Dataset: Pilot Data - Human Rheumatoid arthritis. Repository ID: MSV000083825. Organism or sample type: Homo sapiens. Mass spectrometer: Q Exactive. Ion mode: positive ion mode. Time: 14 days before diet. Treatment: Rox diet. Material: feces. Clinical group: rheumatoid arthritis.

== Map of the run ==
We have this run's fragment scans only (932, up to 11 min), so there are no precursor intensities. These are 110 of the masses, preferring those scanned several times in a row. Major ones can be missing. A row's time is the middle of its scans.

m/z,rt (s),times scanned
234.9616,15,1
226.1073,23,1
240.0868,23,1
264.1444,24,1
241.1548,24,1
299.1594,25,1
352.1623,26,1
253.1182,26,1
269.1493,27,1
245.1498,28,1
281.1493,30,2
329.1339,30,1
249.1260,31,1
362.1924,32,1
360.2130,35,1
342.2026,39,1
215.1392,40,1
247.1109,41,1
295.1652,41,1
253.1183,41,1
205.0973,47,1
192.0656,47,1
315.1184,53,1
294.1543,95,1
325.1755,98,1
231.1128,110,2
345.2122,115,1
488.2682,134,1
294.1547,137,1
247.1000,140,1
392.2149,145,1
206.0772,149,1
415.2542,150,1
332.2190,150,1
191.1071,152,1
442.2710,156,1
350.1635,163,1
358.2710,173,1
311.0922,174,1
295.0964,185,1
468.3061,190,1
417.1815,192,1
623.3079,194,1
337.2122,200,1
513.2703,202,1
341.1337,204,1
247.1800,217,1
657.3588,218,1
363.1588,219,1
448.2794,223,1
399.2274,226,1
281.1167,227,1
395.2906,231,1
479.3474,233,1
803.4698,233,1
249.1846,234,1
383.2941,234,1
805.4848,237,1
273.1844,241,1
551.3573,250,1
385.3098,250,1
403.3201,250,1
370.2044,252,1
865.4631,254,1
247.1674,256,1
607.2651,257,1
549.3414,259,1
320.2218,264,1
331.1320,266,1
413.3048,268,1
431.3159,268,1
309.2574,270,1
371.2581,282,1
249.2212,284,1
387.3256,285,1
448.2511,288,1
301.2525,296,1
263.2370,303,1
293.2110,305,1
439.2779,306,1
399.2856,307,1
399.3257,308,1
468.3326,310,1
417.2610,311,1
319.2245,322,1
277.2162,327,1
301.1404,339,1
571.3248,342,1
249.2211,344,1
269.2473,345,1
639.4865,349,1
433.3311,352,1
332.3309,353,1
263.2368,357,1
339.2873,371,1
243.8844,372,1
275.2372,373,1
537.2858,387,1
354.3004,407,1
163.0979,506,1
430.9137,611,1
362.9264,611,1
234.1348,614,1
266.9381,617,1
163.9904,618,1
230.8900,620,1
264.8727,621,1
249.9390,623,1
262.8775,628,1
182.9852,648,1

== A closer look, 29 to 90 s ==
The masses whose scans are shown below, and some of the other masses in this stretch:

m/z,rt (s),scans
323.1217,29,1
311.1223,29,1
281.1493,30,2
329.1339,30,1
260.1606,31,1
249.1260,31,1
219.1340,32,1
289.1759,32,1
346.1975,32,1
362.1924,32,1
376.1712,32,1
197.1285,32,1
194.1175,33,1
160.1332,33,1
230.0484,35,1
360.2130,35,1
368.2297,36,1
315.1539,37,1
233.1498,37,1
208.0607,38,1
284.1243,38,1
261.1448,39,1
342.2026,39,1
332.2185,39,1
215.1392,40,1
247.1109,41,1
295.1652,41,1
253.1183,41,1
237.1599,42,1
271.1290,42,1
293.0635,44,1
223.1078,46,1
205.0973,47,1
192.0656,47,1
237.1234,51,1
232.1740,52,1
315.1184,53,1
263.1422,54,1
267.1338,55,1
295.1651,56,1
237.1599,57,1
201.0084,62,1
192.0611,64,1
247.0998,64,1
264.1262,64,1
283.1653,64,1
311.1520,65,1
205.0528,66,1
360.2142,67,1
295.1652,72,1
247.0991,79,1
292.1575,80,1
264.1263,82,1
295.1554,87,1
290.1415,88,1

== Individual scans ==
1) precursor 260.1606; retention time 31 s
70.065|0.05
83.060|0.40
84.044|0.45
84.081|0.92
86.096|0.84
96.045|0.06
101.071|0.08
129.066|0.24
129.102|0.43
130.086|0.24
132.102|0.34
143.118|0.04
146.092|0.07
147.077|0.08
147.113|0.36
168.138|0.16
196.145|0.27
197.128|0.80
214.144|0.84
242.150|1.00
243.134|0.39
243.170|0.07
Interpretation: C11H22N3O4+; most likely C11H21N3O4 as [M+H]+. No structure assigned. Class: Carboxylic acids and derivatives.
Peak formulas, by exact mass:
  243.134 = C11H19N2O4+ (loss of NH3)
  242.150 = C11H20N3O3+ (loss of H2O)
  197.128 = C10H17N2O2+ (loss of CH5NO2)
  196.145 = C10H18N3O+ (loss of CH2O2 + H2O)
  168.138 = C10H18NO+ (loss of CH4N2O3)
  147.113 = C6H15N2O2+ (loss of C5H7NO2)
  147.077 = C5H11N2O3+ (loss of C6H11NO)
  146.092 = C5H12N3O2+ (loss of C6H10O2)
  143.118 = C7H15N2O+ (loss of C4H7NO3)
  132.102 = C6H14NO2+ (loss of C5H8N2O2)
  130.086 = C6H12NO2+ (loss of C5H10N2O2)
  129.102 = C6H13N2O+ (loss of C5H9NO3)
  129.066 = C5H9N2O2+ (loss of C6H13NO2)
  101.071 = C4H9N2O+ (loss of C7H13NO3)
  96.045 = C5H6NO+ (loss of C6H16N2O3)
  86.096 = C5H12N+ (loss of C6H10N2O4)
  84.081 = C5H10N+ (loss of C6H12N2O4)
  84.044 = C4H6NO+ (loss of C7H16N2O3)
  83.060 = C4H7N2+ (loss of C7H15NO4)
  70.065 = C4H8N+ (loss of C7H14N2O4)

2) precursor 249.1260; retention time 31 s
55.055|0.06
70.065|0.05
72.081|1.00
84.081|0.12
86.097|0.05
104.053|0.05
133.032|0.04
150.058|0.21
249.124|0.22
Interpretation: [M+H]+ of C10H20N2O3S; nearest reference C(=O)(O)C(CCSC)NC(=O)C(N)C(C)C, or a close isomer.
Peak formulas, by exact mass:
  249.124 = C10H21N2O3S+ (precursor)
  150.058 = C5H12NO2S+ (loss of C5H9NO)
  133.032 = C5H9O2S+ (loss of C5H12N2O)
  104.053 = C4H10NS+ (loss of C6H11NO3)
  86.097 = C5H12N+ (loss of C5H9NO3S)
  84.081 = C5H10N+ (loss of C5H11NO3S)
  72.081 = C4H10N+ (loss of C6H11NO3S)
  70.065 = C4H8N+ (loss of C6H13NO3S)
  55.055 = C4H7+ (loss of C6H14N2O3S)

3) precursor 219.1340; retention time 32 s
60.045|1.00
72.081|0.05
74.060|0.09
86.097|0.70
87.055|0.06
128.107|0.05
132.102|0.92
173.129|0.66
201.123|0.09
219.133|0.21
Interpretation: Level 2: Serylleucine | C9H18N2O4 | [M+H]+ | CC(C)CC(NC(=O)C(N)CO)C(=O)O The isomer Ser-Ile (CCC(C)C(NC(=O)C(N)CO)C(=O)O) fits about as well.
Peak formulas, by exact mass:
  219.133 = C9H19N2O4+ (precursor)
  201.123 = C9H17N2O3+ (loss of H2O)
  173.129 = C8H17N2O2+ (loss of CH2O2)
  132.102 = C6H14NO2+ (loss of C3H5NO2)
  128.107 = C7H14NO+ (loss of C2H5NO3)
  87.055 = C3H7N2O+ (loss of C6H12O3)
  86.097 = C5H12N+ (loss of C4H7NO4)
  74.060 = C3H8NO+ (loss of C6H11NO3)
  72.081 = C4H10N+ (loss of C5H9NO4)
  60.045 = C2H6NO+ (loss of C7H13NO3)

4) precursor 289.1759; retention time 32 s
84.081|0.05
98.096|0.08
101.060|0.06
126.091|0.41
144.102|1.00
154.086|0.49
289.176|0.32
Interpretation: C13H25N2O5+; most likely C13H24N2O5 as [M+H]+. No structure assigned. Class: Carboxylic acids and derivatives.
Peak formulas, by exact mass:
  289.176 = C13H25N2O5+ (precursor)
  154.086 = C8H12NO2+ (loss of C5H13NO3)
  144.102 = C7H14NO2+ (loss of C6H11NO3)
  126.091 = C7H12NO+ (loss of C6H13NO4)
  101.060 = C5H9O2+ (loss of C8H16N2O3)
  98.096 = C6H12N+ (loss of C7H13NO5)
  84.081 = C5H10N+

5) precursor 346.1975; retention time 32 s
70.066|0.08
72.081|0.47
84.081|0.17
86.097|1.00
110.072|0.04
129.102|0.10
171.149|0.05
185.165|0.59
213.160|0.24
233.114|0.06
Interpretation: Tentatively Val-Val-Glu, CC(C)C(N)C(=O)NC(C(=O)NC(CCC(=O)O)C(=O)O)C(C)C or a related isomer (C15H27N3O6, [M+H]+).
Structure candidates for C15H27N3O6 [M+H]+, most likely first:
  Val-Val-Glu, CC(C)C(N)C(=O)NC(C(=O)NC(CCC(=O)O)C(=O)O)C(C)C: 0.42
  Val-Glu-Val, CC(C)C(N)C(=O)NC(CCC(=O)O)C(=O)NC(C(=O)O)C(C)C: 0.03
  none of these: 0.55
Peak formulas, by exact mass:
  233.114 = C9H17N2O5+ (loss of C6H11NO)
  213.160 = C11H21N2O2+ (loss of C4H7NO4)
  185.165 = C10H21N2O+ (loss of C5H7NO5)
  171.149 = C9H19N2O+ (loss of C6H9NO5)
  129.102 = C6H13N2O+
  110.072 = C5H8N3+
  86.097 = C5H12N+
  84.081 = C5H10N+
  72.081 = C4H10N+
  70.066 = C4H8N+

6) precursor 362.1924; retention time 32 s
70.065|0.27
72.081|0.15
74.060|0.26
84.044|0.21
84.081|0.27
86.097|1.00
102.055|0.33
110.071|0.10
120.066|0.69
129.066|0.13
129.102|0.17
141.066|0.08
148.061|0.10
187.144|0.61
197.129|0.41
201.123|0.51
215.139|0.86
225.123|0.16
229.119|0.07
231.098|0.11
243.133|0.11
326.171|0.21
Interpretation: C15H28N3O7+; most likely C15H27N3O7 as [M+H]+. No structure assigned.
Structure candidates for C15H27N3O7 [M+H]+, most likely first:
  Leu-Thr-Glu, CC(C)CC(N)C(=O)NC(C(=O)NC(CCC(=O)O)C(=O)O)C(C)O: 0.12
  Ile-Thr-Glu, CCC(C)C(N)C(=O)NC(C(=O)NC(CCC(=O)O)C(=O)O)C(C)O: 0.09
  none of these: 0.79
Peak formulas, by exact mass:
  326.171 = C15H24N3O5+ (loss of 2 H2O)
  243.133 = C11H19N2O4+ (loss of C4H9NO3)
  231.098 = C9H15N2O5+ (loss of C6H13NO2)
  229.119 = C10H17N2O4+ (loss of C5H11NO3)
  225.123 = C11H17N2O3+ (loss of C4H11NO4)
  215.139 = C10H19N2O3+ (loss of C5H9NO4)
  201.123 = C9H17N2O3+ (loss of C6H11NO4)
  197.129 = C10H17N2O2+ (loss of C5H11NO5)
  187.144 = C9H19N2O2+ (loss of C6H9NO5)
  148.061 = C5H10NO4+
  141.066 = C6H9N2O2+
  129.102 = C6H13N2O+
  129.066 = C5H9N2O2+
  120.066 = C4H10NO3+
  110.071 = C5H8N3+
  102.055 = C4H8NO2+
  86.097 = C5H12N+
  84.081 = C5H10N+
  84.044 = C4H6NO+
  74.060 = C3H8NO+
  72.081 = C4H10N+
  70.065 = C4H8N+

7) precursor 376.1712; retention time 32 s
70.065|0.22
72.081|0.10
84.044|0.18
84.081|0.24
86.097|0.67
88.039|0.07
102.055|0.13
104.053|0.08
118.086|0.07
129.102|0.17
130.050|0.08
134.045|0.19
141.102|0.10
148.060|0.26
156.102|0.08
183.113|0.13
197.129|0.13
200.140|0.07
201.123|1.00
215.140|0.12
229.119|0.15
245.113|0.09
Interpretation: C15H26N3O8+; most likely C15H25N3O8 as [M+H]+. No structure assigned.
Peak formulas, by exact mass:
  245.113 = C10H17N2O5+ (loss of C5H9NO3)
  229.119 = C10H17N2O4+ (loss of C5H9NO4)
  215.140 = C10H19N2O3+ (loss of C5H7NO5)
  201.123 = C9H17N2O3+ (loss of C6H9NO5)
  200.140 = C9H18N3O2+ (loss of C6H8O6)
  197.129 = C10H17N2O2+ (loss of C5H9NO6)
  183.113 = C9H15N2O2+ (loss of C6H11NO6)
  156.102 = C8H14NO2+
  148.060 = C5H10NO4+
  141.102 = C7H13N2O+
  134.045 = C4H8NO4+
  130.050 = C5H8NO3+
  129.102 = C6H13N2O+
  118.086 = C5H12NO2+
  102.055 = C4H8NO2+
  88.039 = C3H6NO2+
  86.097 = C5H12N+
  84.081 = C5H10N+
  84.044 = C4H6NO+
  72.081 = C4H10N+
  70.065 = C4H8N+

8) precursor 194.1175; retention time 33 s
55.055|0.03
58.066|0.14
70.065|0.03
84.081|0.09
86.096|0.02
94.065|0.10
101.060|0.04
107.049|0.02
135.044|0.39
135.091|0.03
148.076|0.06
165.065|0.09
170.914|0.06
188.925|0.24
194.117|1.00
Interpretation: Tentatively (4-carboxyphenyl)methyl-trimethylazanium, C[N+](C)(C)Cc1ccc(C(=O)O)cc1 or a related isomer (C11H16NO2, [M]+).
Structure candidates for C11H16NO2 [M]+, most likely first:
  (4-carboxyphenyl)methyl-trimethylazanium, C[N+](C)(C)Cc1ccc(C(=O)O)cc1: 0.37
  (3-carboxyphenyl)methyl-trimethylazanium, C[N+](C)(C)Cc1cccc(C(=O)O)c1: 0.03
  none of these: 0.60
Peak formulas, by exact mass:
  194.117 = C11H16NO2+ (precursor)
  148.076 = C9H10NO+ (loss of C2H6O)
  135.044 = C8H7O2+ (loss of C3H9N)
  107.049 = C7H7O+ (loss of C4H9NO)
  101.060 = C5H9O2+ (loss of C6H7N)
  94.065 = C6H8N+ (loss of C5H8O2)
  86.096 = C5H12N+ (loss of C6H4O2)
  84.081 = C5H10N+ (loss of C6H6O2)
  70.065 = C4H8N+ (loss of C7H8O2)
  58.066 = C3H8N+ (loss of C8H8O2)
  55.055 = C4H7+ (loss of C7H9NO2)

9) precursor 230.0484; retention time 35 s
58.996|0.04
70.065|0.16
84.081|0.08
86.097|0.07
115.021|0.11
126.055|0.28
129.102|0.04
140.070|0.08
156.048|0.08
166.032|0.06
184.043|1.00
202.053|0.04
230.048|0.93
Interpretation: C9H12NO4S+; most likely C9H11NO4S as [M+H]+. No structure assigned.
Structure candidates for C9H11NO4S [M+H]+, most likely first:
  CC1=C(C)C(=O)N(C(CS)C(=O)O)C1=O (in silico): 0.07
  CC1=C(O)C(=O)C2(C)SCC(C(=O)O)N12: 0.05
  none of these: 0.88
Peak formulas, by exact mass:
  230.048 = C9H12NO4S+ (precursor)
  202.053 = C8H12NO3S+ (loss of CO)
  184.043 = C8H10NO2S+ (loss of CH2O2)
  166.032 = C8H8NOS+ (loss of CH2O2 + H2O)
  156.048 = C7H10NOS+ (loss of C2H2O3)
  140.070 = C7H10NO2+ (loss of C2H2O2S)
  126.055 = C6H8NO2+ (loss of C3H4O2S)
  115.021 = C5H7OS+ (loss of C4H5NO3)
  84.081 = C5H10N+ (loss of C4H2O4S)
  70.065 = C4H8N+ (loss of C5H4O4S)
  58.996 = C2H3S+ (loss of C7H9NO4)

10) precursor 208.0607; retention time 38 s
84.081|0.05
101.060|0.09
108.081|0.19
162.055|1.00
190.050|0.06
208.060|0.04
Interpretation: C10H10NO4+; most likely C10H9NO4 as [M+H]+. No structure assigned.
Peak formulas, by exact mass:
  208.060 = C10H10NO4+ (precursor)
  190.050 = C10H8NO3+ (loss of H2O)
  162.055 = C9H8NO2+ (loss of CH2O2)
  108.081 = C7H10N+ (loss of C3O4)

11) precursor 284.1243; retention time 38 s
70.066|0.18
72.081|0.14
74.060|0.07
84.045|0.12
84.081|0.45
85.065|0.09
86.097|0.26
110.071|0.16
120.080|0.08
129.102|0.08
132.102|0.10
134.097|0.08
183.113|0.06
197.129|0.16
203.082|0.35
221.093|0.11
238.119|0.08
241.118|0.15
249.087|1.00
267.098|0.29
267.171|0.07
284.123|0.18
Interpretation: Best ion formula, uncertain: C12H18N3O5+. This ion alone may not settle the call.
Peak formulas, by exact mass:
  284.123 = C12H18N3O5+ (precursor)
  267.098 = C12H15N2O5+ (loss of NH3)
  249.087 = C12H13N2O4+ (loss of H2O + NH3)
  241.118 = C11H17N2O4+ (loss of HNCO)
  238.119 = C11H16N3O3+ (loss of CH2O2)
  221.093 = C11H13N2O3+ (loss of CH5NO2)
  203.082 = C11H11N2O2+
  197.129 = C10H17N2O2+ (loss of C2HNO3)
  183.113 = C9H15N2O2+ (loss of C3H3NO3)
  134.097 = C9H12N+ (loss of C3H6N2O5)
  132.102 = C6H14NO2+ (loss of C6H4N2O3)
  129.102 = C6H13N2O+ (loss of C6H5NO4)
  120.080 = C8H10N+ (loss of C4H8N2O5)
  110.071 = C5H8N3+ (loss of C7H10O5)
  86.097 = C5H12N+ (loss of C7H6N2O5)
  85.065 = C5H9O+ (loss of C7H9N3O4)
  84.081 = C5H10N+
  84.045 = C4H6NO+
  74.060 = C3H8NO+
  72.081 = C4H10N+
  70.066 = C4H8N+

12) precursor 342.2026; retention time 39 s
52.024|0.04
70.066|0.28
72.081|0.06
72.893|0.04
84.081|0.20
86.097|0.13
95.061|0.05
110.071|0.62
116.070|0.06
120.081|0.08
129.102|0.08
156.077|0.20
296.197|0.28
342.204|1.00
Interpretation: Best ion formula, uncertain: C16H28N3O5+. This ion alone may not settle the call.
Peak formulas, by exact mass:
  342.204 = C16H28N3O5+ (precursor)
  296.197 = C15H26N3O3+ (loss of CH2O2)
  156.077 = C6H10N3O2+ (loss of C10H18O3)
  129.102 = C6H13N2O+
  120.081 = C8H10N+
  116.070 = C5H10NO2+
  110.071 = C5H8N3+
  95.061 = C5H7N2+
  86.097 = C5H12N+
  84.081 = C5H10N+
  72.081 = C4H10N+
  70.066 = C4H8N+

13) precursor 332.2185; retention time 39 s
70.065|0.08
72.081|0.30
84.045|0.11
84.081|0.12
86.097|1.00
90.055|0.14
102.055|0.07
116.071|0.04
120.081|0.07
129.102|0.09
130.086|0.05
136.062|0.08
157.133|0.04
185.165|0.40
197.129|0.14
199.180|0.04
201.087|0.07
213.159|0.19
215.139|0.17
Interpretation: C15H30N3O5+; most likely C15H29N3O5 as [M+H]+. No structure assigned.
Structure candidates for C15H29N3O5 [M+H]+, most likely first:
  Leu-Val-Thr, CC(C)CC(N)C(=O)NC(C(=O)NC(C(=O)O)C(C)O)C(C)C: 0.08
  Ile-Val-Thr, CCC(C)C(N)C(=O)NC(C(=O)NC(C(=O)O)C(C)O)C(C)C: 0.03
  none of these: 0.89
Peak formulas, by exact mass:
  215.139 = C10H19N2O3+ (loss of C5H11NO2)
  213.159 = C11H21N2O2+ (loss of C4H9NO3)
  201.087 = C8H13N2O4+ (loss of C7H17NO)
  199.180 = C11H23N2O+ (loss of C4H7NO4)
  197.129 = C10H17N2O2+ (loss of C5H13NO3)
  185.165 = C10H21N2O+ (loss of C5H9NO4)
  157.133 = C8H17N2O+ (loss of C7H13NO4)
  130.086 = C6H12NO2+
  129.102 = C6H13N2O+
  120.081 = C8H10N+
  116.071 = C5H10NO2+
  102.055 = C4H8NO2+
  90.055 = C3H8NO2+
  86.097 = C5H12N+
  84.081 = C5H10N+
  84.045 = C4H6NO+
  72.081 = C4H10N+
  70.065 = C4H8N+

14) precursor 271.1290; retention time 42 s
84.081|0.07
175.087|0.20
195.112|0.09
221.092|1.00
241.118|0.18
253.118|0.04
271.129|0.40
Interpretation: C12H19N2O5+; most likely C12H18N2O5 as [M+H]+. No structure assigned.
Structure candidates for C12H18N2O5 [M+H]+, most likely first:
  COC1=C(NCCO)C=C(CO)CC1=NCC(=O)O (in silico): 0.05
  COC1=C(N2CC2)CC(O)(CO)CC1=NCC(=O)O (in silico): 0.05
  CC=C(N=C1CC(O)(CO)CC(N)=C1OC)C(=O)O: 0.04
  none of these: 0.86
Peak formulas, by exact mass:
  271.129 = C12H19N2O5+ (precursor)
  253.118 = C12H17N2O4+ (loss of H2O)
  241.118 = C11H17N2O4+ (loss of CH2O)
  221.092 = C11H13N2O3+
  195.112 = C10H15N2O2+ (loss of C2H4O3)
  175.087 = C10H11N2O+
  84.081 = C5H10N+ (loss of C7H9NO5)

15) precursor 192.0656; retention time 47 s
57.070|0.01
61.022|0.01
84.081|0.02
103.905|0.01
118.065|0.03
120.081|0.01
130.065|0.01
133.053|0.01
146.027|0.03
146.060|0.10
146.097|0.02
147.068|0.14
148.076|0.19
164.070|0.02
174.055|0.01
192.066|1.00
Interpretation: C10H10NO3+; most likely C10H9NO3 as [M+H]+. No structure assigned.
Peak formulas, by exact mass:
  192.066 = C10H10NO3+ (precursor)
  174.055 = C10H8NO2+ (loss of H2O)
  164.070 = C9H10NO2+ (loss of CO)
  148.076 = C9H10NO+ (loss of CO2)
  147.068 = C9H9NO+•
  146.060 = C9H8NO+ (loss of CH2O2)
  130.065 = C9H8N+ (loss of CH2O3)
  120.081 = C8H10N+ (loss of C2O3)
  118.065 = C8H8N+ (loss of C2H2O3)

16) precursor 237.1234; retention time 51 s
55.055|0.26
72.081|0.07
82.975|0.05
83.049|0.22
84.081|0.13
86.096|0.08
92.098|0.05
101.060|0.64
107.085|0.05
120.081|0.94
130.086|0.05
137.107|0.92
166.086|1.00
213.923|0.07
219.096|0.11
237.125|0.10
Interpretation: C12H17N2O3+; most likely C12H16N2O3 as [M+H]+. No structure assigned.
Peak formulas, by exact mass:
  237.125 = C12H17N2O3+ (precursor)
  166.086 = C9H12NO2+ (loss of C3H5NO)
  137.107 = C8H13N2+ (loss of C4H4O3)
  130.086 = C6H12NO2+ (loss of C6H5NO)
  120.081 = C8H10N+ (loss of C4H7NO3)
  107.085 = C8H11+ (loss of C4H6N2O3)
  101.060 = C5H9O2+ (loss of C7H8N2O)
  86.096 = C5H12N+ (loss of C7H5NO3)
  84.081 = C5H10N+ (loss of C7H7NO3)
  83.049 = C5H7O+ (loss of C7H10N2O2)
  72.081 = C4H10N+ (loss of C8H7NO3)
  55.055 = C4H7+ (loss of C8H10N2O3)

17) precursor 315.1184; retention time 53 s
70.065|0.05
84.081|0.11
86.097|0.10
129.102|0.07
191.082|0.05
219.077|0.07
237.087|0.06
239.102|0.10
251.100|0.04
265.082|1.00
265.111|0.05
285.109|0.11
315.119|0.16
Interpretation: C13H19N2O7+; most likely C13H18N2O7 as [M+H]+. No structure assigned.
Structure candidates for C13H18N2O7 [M+H]+, most likely first:
  COC1=C(NC(CO)C(=O)O)C=C(CO)CC1=NCC(=O)O (in silico): 0.11
  none of these: 0.89
Peak formulas, by exact mass:
  315.119 = C13H19N2O7+ (precursor)
  285.109 = C12H17N2O6+ (loss of CH2O)
  265.082 = C12H13N2O5+
  239.102 = C11H15N2O4+ (loss of C2H4O3)
  237.087 = C11H13N2O4+ (loss of C2H6O3)
  219.077 = C11H11N2O3+
  191.082 = C10H11N2O2+ (loss of C3H8O5)
  129.102 = C6H13N2O+ (loss of C7H6O6)
  86.097 = C5H12N+
  84.081 = C5H10N+
  70.065 = C4H8N+

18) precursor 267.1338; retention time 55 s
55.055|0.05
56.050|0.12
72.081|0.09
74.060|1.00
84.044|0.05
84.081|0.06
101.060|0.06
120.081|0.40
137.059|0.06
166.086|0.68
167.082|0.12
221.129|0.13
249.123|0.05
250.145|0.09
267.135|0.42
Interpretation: Level 2: H-Thr-Phe-OH | C13H18N2O4 | [M+H]+ | C(C)(O)C(N)C(=O)NC(Cc1ccccc1)C(=O)O. Class: Organic acids and derivatives > Carboxylic acids and derivatives.
Peak formulas, by exact mass:
  267.135 = C13H19N2O4+ (precursor)
  249.123 = C13H17N2O3+ (loss of H2O)
  221.129 = C12H17N2O2+ (loss of CH2O2)
  166.086 = C9H12NO2+ from *NC(Cc1ccccc1)C(=O)O
  137.059 = C8H9O2+ (loss of C5H10N2O2)
  120.081 = C8H10N+ phenylalanine immonium
  84.081 = C5H10N+ (loss of C8H9NO4)
  84.044 = C4H6NO+ (loss of C9H13NO3)
  74.060 = C3H8NO+ (loss of C10H11NO3)
  72.081 = C4H10N+ (loss of C9H9NO4)
  56.050 = C3H6N+

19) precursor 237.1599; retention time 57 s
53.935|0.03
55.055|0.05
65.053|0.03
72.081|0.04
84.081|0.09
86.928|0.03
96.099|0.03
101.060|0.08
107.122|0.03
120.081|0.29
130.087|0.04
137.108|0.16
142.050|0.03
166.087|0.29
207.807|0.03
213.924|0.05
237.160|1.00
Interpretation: Ion formula C13H21N2O2+; adduct and structure open.
Peak formulas, by exact mass:
  237.160 = C13H21N2O2+ (precursor)
  166.087 = C9H12NO2+ (loss of C4H9N)
  137.108 = C8H13N2+ (loss of C5H8O2)
  130.087 = C6H12NO2+ (loss of C7H9N)
  120.081 = C8H10N+ (loss of C5H11NO2)
  101.060 = C5H9O2+ (loss of C8H12N2)
  84.081 = C5H10N+ (loss of C8H11NO2)
  72.081 = C4H10N+ (loss of C9H11NO2)
  55.055 = C4H7+ (loss of C9H14N2O2)

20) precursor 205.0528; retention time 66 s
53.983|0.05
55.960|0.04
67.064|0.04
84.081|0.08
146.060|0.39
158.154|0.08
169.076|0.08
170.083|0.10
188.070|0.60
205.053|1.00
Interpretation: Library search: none. No formula scored well. Neutral losses: HCl to 169.076.

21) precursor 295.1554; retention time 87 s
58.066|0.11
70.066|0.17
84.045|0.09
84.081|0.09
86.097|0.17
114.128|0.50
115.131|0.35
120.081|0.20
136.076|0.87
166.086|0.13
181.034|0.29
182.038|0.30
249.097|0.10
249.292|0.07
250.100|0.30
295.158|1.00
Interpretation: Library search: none. No formula scored well. Low-mass fragments fit 136.076 C8H10NO+, 120.081 C8H10N+, 114.128 C7H16N+, 86.097 C5H12N+, 84.081 C5H10N+, 84.045 C4H6NO+, 70.066 C4H8N+, 58.066 C3H8N+. Possible markers: 136.076 (tyrosine immonium), 120.081 (phenylalanine immonium), 86.097 (leucine or isoleucine immonium).

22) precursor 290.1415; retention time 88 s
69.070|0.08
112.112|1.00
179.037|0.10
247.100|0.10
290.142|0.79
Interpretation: Ion formula C16H21ClN3+; adduct and structure open.
Peak formulas, by exact mass:
  290.142 = C16H21ClN3+ (precursor)
  247.100 = C14H16ClN2+ (loss of C2H5N)
  179.037 = C9H8ClN2+ (loss of C7H13N)
  112.112 = C7H14N+ (loss of C9H7ClN2)
  69.070 = C5H9+

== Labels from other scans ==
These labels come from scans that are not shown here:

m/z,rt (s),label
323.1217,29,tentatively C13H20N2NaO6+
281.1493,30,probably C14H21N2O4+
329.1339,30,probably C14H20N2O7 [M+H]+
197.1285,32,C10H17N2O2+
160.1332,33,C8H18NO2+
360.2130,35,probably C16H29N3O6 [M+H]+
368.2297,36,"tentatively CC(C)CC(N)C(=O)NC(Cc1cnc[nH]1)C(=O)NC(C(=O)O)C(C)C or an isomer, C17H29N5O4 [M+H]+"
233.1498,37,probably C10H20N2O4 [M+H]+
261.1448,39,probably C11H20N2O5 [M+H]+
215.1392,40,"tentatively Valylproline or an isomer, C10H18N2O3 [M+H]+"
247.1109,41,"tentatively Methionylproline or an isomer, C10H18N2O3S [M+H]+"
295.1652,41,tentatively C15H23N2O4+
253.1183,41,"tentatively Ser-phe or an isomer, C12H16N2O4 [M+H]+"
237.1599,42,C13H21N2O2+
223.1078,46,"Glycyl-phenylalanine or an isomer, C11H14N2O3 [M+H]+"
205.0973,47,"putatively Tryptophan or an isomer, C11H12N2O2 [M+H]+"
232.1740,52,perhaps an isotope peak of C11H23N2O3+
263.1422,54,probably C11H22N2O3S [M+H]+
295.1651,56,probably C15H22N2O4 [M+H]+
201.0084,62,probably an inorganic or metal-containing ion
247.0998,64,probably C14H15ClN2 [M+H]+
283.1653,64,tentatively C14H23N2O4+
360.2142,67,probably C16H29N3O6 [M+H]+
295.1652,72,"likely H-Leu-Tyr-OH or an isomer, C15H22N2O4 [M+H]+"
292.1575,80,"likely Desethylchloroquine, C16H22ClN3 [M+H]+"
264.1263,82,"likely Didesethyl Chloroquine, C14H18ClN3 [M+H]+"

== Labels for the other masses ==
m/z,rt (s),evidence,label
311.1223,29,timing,probably [M+H-H2O]+ of the molecule that gives 329.1339 (C14H20N2O7)
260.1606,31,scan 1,probably C11H21N3O4 [M+H]+
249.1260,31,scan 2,"tentatively CSCCC(NC(=O)C(N)C(C)C)C(=O)O or an isomer, C10H20N2O3S [M+H]+"
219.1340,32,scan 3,"putatively Serylleucine or an isomer, C9H18N2O4 [M+H]+"
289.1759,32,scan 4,probably C13H24N2O5 [M+H]+
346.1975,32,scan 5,"tentatively Val-Val-Glu or an isomer, C15H27N3O6 [M+H]+"
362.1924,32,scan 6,probably C15H27N3O7 [M+H]+
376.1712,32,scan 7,probably C15H25N3O8 [M+H]+
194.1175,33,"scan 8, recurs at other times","tentatively (4-carboxyphenyl)methyl-trimethylazanium or an isomer, C11H16NO2 [M]+, usually a lab contaminant (perhaps background, or a peak's tail)"
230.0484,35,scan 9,probably C9H11NO4S [M+H]+
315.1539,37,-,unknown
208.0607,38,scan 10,probably C10H9NO4 [M+H]+
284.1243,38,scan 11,tentatively C12H18N3O5+
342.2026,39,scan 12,tentatively C16H28N3O5+
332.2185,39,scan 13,probably C15H29N3O5 [M+H]+
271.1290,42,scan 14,probably C12H18N2O5 [M+H]+
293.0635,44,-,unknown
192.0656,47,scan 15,probably C10H9NO3 [M+H]+
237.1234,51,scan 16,probably C12H16N2O3 [M+H]+
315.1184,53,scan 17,probably C13H18N2O7 [M+H]+
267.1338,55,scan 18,"putatively H-Thr-Phe-OH, C13H18N2O4 [M+H]+"
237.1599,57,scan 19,C13H21N2O2+
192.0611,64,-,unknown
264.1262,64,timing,probably [M+NH4]+ of the molecule that gives 247.0998 (C14H15ClN2)
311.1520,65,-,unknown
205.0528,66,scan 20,unknown
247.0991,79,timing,probably [M+H-NH3]+ of the molecule that gives 264.1263 (likely Didesethyl Chloroquine)
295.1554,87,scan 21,unknown
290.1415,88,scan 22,C16H21ClN3+

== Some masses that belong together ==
- At 30 s, 2 masses probably come from one molecule, C14H20N2O7: 329.1339 [M+H]+ and 311.1223 [M+H-H2O]+.
- At 64 s, 2 masses probably come from one molecule, C14H15ClN2: 247.0998 [M+H]+ and 264.1262 [M+NH4]+.
- At 82 s, 2 masses probably come from one molecule, likely Didesethyl Chloroquine (C14H18ClN3): 264.1263 [M+H]+ and 247.0991 [M+H-NH3]+.